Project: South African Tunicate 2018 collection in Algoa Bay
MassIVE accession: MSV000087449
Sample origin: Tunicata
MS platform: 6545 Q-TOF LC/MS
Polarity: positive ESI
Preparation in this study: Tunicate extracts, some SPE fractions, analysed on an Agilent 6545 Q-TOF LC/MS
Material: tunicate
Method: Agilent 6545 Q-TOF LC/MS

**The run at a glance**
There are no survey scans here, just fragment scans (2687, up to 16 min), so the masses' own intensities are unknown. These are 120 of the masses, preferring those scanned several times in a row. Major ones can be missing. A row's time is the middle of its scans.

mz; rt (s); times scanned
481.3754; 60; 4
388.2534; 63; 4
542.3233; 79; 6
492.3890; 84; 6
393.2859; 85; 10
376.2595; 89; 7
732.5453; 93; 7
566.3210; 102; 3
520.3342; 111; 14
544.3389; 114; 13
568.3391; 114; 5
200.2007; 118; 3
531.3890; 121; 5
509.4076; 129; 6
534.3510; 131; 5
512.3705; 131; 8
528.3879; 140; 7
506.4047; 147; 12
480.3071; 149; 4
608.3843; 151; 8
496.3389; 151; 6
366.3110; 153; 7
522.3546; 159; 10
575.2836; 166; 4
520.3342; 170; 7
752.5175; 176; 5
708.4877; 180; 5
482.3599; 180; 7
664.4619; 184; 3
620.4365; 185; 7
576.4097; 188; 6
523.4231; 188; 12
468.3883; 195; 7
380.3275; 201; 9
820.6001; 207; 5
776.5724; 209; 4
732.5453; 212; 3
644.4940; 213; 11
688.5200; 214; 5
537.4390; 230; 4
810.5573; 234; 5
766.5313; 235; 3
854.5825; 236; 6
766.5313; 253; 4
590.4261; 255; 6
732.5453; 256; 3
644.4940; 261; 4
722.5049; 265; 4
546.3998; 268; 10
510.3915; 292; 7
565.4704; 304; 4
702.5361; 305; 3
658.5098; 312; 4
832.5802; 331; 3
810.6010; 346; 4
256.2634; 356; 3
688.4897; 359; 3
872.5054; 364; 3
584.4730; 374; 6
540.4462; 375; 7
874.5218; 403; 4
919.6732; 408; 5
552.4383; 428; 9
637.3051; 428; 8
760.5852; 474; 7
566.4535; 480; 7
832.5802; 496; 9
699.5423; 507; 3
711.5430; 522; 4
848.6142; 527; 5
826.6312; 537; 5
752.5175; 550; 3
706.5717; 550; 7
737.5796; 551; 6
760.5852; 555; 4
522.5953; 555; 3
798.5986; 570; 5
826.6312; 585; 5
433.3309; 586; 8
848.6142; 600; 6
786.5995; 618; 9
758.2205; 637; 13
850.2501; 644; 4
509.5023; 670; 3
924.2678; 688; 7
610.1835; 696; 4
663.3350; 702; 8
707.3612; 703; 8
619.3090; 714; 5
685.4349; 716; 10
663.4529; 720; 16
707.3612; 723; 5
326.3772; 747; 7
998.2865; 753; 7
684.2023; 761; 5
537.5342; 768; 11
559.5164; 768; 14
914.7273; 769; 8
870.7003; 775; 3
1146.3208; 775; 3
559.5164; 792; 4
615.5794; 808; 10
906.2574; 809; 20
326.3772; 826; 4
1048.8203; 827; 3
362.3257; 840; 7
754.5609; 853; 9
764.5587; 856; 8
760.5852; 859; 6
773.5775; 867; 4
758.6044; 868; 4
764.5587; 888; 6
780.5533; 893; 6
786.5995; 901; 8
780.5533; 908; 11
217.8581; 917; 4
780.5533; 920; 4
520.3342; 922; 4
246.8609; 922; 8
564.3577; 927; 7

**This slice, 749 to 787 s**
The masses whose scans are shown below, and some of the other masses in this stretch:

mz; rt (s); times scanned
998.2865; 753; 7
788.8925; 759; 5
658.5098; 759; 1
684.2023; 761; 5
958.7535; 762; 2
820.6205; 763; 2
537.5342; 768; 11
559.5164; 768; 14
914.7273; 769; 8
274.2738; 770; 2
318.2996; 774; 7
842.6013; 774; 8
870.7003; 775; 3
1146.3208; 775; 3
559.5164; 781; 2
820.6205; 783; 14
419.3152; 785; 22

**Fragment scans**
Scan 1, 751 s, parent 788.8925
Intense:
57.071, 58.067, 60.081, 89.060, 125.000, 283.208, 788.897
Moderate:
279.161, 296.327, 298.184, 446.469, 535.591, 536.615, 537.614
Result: Likely methyl(trioctadecyl)azanium, CCCCCCCCCCCCCCCCCC[N+](C)(CCCCCCCCCCCCCCCCCC)CCCCCCCCCCCCCCCCCC or a close isomer (C55H114N, [M]+).

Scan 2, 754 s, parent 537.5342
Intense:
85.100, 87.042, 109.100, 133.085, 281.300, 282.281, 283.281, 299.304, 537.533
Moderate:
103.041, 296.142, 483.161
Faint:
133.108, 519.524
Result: Ion C34H69N2O2+, likely [M+H]+ of C34H68N2O2; structure open.

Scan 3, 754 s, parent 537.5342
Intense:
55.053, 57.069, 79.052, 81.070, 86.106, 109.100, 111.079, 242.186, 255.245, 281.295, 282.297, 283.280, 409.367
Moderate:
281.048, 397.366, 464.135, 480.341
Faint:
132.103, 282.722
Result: Composition C34H69N2O2+; not identified further. A better scan would help confirm this.

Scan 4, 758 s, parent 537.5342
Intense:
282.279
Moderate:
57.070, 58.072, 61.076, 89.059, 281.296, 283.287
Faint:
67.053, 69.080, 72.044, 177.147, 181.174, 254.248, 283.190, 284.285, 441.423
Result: Composition C34H69N2O2+; not identified further. Estimated probability 1.00.
Peak assignments:
  57.070: C4H9+
  61.076: C2H9N2+
  72.044: C3H6NO+
  281.296: C18H37N2+
  282.279: C18H36NO+

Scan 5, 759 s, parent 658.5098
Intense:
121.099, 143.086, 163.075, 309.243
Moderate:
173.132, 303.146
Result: Small ions: 173.132 C13H17+, 143.086 C11H11+.

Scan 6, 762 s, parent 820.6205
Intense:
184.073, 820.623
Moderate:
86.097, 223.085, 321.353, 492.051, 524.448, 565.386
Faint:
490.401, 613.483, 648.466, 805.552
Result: Level 3: PC O-40:6 | C48H86NO7P | [M+H]+.
Peak assignments:
  86.097: C5H12N+
  321.353: C23H45+
  524.448: C35H58NO2+
  820.623: C48H87NO7P+ precursor

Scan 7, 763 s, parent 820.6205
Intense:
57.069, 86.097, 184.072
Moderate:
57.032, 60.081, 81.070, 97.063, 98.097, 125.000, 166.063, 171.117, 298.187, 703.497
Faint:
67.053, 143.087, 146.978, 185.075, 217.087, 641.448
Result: ether phosphatidylcholine; PC O-40:6; C48H86NO7P; [M+H]+. Only the total of carbons and double bonds is known.
Peak assignments:
  57.069: C4H9+
  60.081: C3H10N+
  67.053: C5H7+
  81.070: C6H9+
  86.097: C5H12N+
  98.097: C6H12N+
  125.000: C2H6O4P+
  166.063: C5H13NO3P+
  171.117: C13H15+

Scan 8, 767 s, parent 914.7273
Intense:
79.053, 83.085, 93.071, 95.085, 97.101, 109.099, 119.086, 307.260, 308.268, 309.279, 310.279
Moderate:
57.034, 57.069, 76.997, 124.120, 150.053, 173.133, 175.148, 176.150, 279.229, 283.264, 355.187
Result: Small ions: 173.133 C13H17+, 119.086 C9H11+, 97.101 C7H13+, 95.085 C7H11+, 83.085 C6H11+, 79.053 C6H7+, 57.034 C3H5O+.

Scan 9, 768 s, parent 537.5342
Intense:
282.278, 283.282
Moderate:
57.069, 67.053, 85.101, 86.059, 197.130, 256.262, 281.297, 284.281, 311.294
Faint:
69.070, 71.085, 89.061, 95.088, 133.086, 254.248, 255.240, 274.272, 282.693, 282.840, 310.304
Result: Ion C34H69N2O2+, likely [M+H]+ of C34H68N2O2; structure open. Estimated probability 0.95.
Possible structures for C34H68N2O2 [M+H]+ (probability):
  0.50 N-[2-(hexadecanoylamino)ethyl]hexadecanamide, CCCCCCCCCCCCCCCC(=O)NCCNC(=O)CCCCCCCCCCCCCCC
  0.50 not listed
Peak assignments:
  57.069: C4H9+
  69.070: C5H9+
  85.101: C6H13+
  86.059: C4H8NO+
  254.248: C16H32NO+
  282.278: C18H36NO+
  311.294: C20H39O2+

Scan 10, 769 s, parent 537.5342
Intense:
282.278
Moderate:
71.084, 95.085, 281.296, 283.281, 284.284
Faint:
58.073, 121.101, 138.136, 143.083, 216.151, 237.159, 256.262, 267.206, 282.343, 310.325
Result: Composition C34H69N2O2+; not identified further. Estimated probability 1.00.
Peak assignments:
  95.085: C7H11+
  281.296: C18H37N2+
  282.278: C18H36NO+

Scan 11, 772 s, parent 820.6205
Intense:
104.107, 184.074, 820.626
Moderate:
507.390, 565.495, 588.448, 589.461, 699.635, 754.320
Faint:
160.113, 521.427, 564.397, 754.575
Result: Level 3: PC O-40:6 | C48H86NO7P | [M+H]+.
Peak assignments:
  104.107: C5H14NO+
  820.626: C48H87NO7P+ precursor

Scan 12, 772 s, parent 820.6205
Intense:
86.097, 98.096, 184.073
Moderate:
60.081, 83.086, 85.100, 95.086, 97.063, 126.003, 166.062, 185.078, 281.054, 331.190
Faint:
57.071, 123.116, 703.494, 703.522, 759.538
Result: ether phosphatidylcholine; PC O-40:6; C48H86NO7P; [M+H]+. Sum composition; the individual chains are not resolved.
Peak assignments:
  60.081: C3H10N+
  83.086: C6H11+
  85.100: C6H13+
  86.097: C5H12N+
  95.086: C7H11+
  98.096: C6H12N+
  166.062: C5H13NO3P+
  331.190: C20H27O4+

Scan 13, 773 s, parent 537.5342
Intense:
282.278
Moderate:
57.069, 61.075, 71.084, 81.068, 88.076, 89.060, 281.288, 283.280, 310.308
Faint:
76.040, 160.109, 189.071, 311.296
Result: Ion C34H69N2O2+, likely [M+H]+ of C34H68N2O2; structure open. Estimated probability 0.96.
Possible structures for C34H68N2O2 [M+H]+ (probability):
  0.50 N-[2-(hexadecanoylamino)ethyl]hexadecanamide, CCCCCCCCCCCCCCCC(=O)NCCNC(=O)CCCCCCCCCCCCCCC
  0.50 not listed
Peak assignments:
  57.069: C4H9+
  76.040: C2H6NO2+
  88.076: C4H10NO+
  282.278: C18H36NO+

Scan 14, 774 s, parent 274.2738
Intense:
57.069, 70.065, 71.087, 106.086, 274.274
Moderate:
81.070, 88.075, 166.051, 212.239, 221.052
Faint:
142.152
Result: Composition C16H36NO2+; not identified further. Estimated probability 0.99.
Peak assignments:
  57.069: C4H9+
  81.070: C6H9+
  274.274: C16H36NO2+ precursor

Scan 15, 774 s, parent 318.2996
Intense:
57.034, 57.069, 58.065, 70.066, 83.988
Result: Composition C18H40NO3+; not identified further. Estimated probability 1.00. Likely class: Fatty Acyls.
Peak assignments:
  57.034: C3H5O+
  57.069: C4H9+

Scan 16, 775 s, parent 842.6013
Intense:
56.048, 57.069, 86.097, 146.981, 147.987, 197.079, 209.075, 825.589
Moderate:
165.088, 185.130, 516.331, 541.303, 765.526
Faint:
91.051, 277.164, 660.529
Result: Lipid PC O-40:6 (C48H86NO7P, [M+Na]+); chains and positions are not fixed. Another ion of the same compound would help confirm this. Estimated probability 0.93.
Peak assignments:
  57.069: C4H9+
  86.097: C5H12N+
  146.981: C2H5NaO4P+
  165.088: C8H14NaO2+
  197.079: C8H14NaO4+
  541.303: C30H47NaO5P+

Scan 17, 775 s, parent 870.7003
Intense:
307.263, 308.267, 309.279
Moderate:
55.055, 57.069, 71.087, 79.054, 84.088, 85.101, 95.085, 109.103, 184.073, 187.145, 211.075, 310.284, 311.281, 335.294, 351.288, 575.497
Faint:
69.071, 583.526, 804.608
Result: Small ions: 95.085 C7H11+, 85.101 C6H13+, 79.054 C6H7+.

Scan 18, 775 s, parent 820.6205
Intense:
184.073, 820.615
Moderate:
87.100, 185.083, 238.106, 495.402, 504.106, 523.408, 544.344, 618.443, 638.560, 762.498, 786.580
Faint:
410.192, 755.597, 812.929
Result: Level 3: PC O-40:6 | C48H86NO7P | [M+H]+.
Peak assignments:
  618.443: C37H63O5P+•
  638.560: C39H77NO3P+
  786.580: C47H81NO6P+
  820.615: C48H87NO7P+ precursor

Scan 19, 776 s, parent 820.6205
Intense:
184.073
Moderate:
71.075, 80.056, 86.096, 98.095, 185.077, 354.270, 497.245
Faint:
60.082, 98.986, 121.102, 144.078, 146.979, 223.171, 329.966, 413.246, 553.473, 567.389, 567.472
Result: Lipid PC O-40:6 (C48H86NO7P, [M+H]+); chains and positions are not fixed. Estimated probability 1.00.
Peak assignments:
  60.082: C3H10N+
  86.096: C5H12N+
  98.095: C6H12N+
  121.102: C9H13+

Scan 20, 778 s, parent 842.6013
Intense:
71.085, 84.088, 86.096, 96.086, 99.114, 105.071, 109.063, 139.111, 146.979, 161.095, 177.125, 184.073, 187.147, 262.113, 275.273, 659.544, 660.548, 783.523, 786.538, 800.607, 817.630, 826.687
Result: Lipid PC O-40:6 (C48H86NO7P, [M+Na]+); chains and positions are not fixed. Another ion of the same compound would help confirm this. Estimated probability 0.93.
Peak assignments:
  71.085: C5H11+
  86.096: C5H12N+
  139.111: C9H15O+
  161.095: C11H13O+
  177.125: C10H18NaO+
  275.273: C20H35+
  786.538: C44H78NNaO7P+ (loss of C4H8)
  800.607: C47H86NaO6P+•

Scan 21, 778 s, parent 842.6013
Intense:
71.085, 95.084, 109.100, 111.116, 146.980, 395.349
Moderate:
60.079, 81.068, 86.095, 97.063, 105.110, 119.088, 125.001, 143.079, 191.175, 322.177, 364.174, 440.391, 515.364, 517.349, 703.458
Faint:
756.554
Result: Lipid PC O-40:6 (C48H86NO7P, [M+Na]+); chains and positions are not fixed. Another ion of the same compound would help confirm this. Estimated probability 0.93.
Peak assignments:
  71.085: C5H11+
  86.095: C5H12N+
  97.063: C4H10NaO+
  111.116: C8H15+
  395.349: C23H48NaO3+
  703.458: C38H67NNaO7P+•

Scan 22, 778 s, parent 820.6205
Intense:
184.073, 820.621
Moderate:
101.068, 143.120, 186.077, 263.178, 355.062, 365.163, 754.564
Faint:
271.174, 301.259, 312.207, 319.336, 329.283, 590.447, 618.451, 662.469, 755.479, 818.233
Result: [M+H]+ of PC O-40:6, C48H86NO7P (rule-based lipid annotation).
Peak assignments:
  263.178: C13H28O3P+
  329.283: C23H37O+
  820.621: C48H87NO7P+ precursor

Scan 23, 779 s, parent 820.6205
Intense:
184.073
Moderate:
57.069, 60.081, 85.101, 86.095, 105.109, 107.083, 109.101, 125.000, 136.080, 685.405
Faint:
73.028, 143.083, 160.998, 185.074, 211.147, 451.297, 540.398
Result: Lipid: PC O-40:6 (C48H86NO7P, [M+H]+). Only the total of carbons and double bonds is known.
Peak assignments:
  60.081: C3H10N+
  85.101: C6H13+
  109.101: C8H13+
  125.000: C2H6O4P+
  211.147: C9H24O3P+

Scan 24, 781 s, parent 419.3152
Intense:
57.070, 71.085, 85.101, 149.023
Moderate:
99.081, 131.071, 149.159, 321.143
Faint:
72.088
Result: Level 4: C26H42O4 | [M+H]+.
Peak assignments:
  57.070: C4H9+
  71.085: C5H11+
  85.101: C6H13+
  99.081: C6H11O+
  131.071: C6H11O3+
  149.023: C8H5O3+

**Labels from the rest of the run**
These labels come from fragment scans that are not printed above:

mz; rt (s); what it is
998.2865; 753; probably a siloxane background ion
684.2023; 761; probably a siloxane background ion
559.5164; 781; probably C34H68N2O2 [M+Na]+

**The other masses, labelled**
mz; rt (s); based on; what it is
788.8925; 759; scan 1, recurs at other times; likely methyl(trioctadecyl)azanium or an isomer, C55H114N [M]+ (perhaps background, or a peak's tail)
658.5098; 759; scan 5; unknown
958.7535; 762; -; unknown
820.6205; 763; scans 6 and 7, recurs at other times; PC O-40:6, C48H86NO7P [M+H]+ (perhaps background, or a peak's tail)
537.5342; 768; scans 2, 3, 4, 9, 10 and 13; probably C34H68N2O2 [M+H]+
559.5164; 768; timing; probably [M+Na]+ of the molecule that gives 537.5342 (C34H68N2O2)
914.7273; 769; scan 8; unknown
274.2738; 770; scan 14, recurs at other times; C16H36NO2+ (perhaps background, or a peak's tail)
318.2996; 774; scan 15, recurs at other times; C18H40NO3+ (perhaps background, or a peak's tail)
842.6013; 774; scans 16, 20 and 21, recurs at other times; likely PC O-40:6, C48H86NO7P [M+Na]+ (perhaps background, or a peak's tail)
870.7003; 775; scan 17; unknown
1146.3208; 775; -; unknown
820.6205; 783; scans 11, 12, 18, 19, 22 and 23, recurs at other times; PC O-40:6, C48H86NO7P [M+H]+ (perhaps background, or a peak's tail)
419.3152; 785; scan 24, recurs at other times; probably C26H42O4 [M+H]+ (perhaps background, or a peak's tail)

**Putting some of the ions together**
- At 768 s, 2 masses probably come from one molecule, C34H68N2O2: 537.5342 [M+H]+ and 559.5164 [M+Na]+.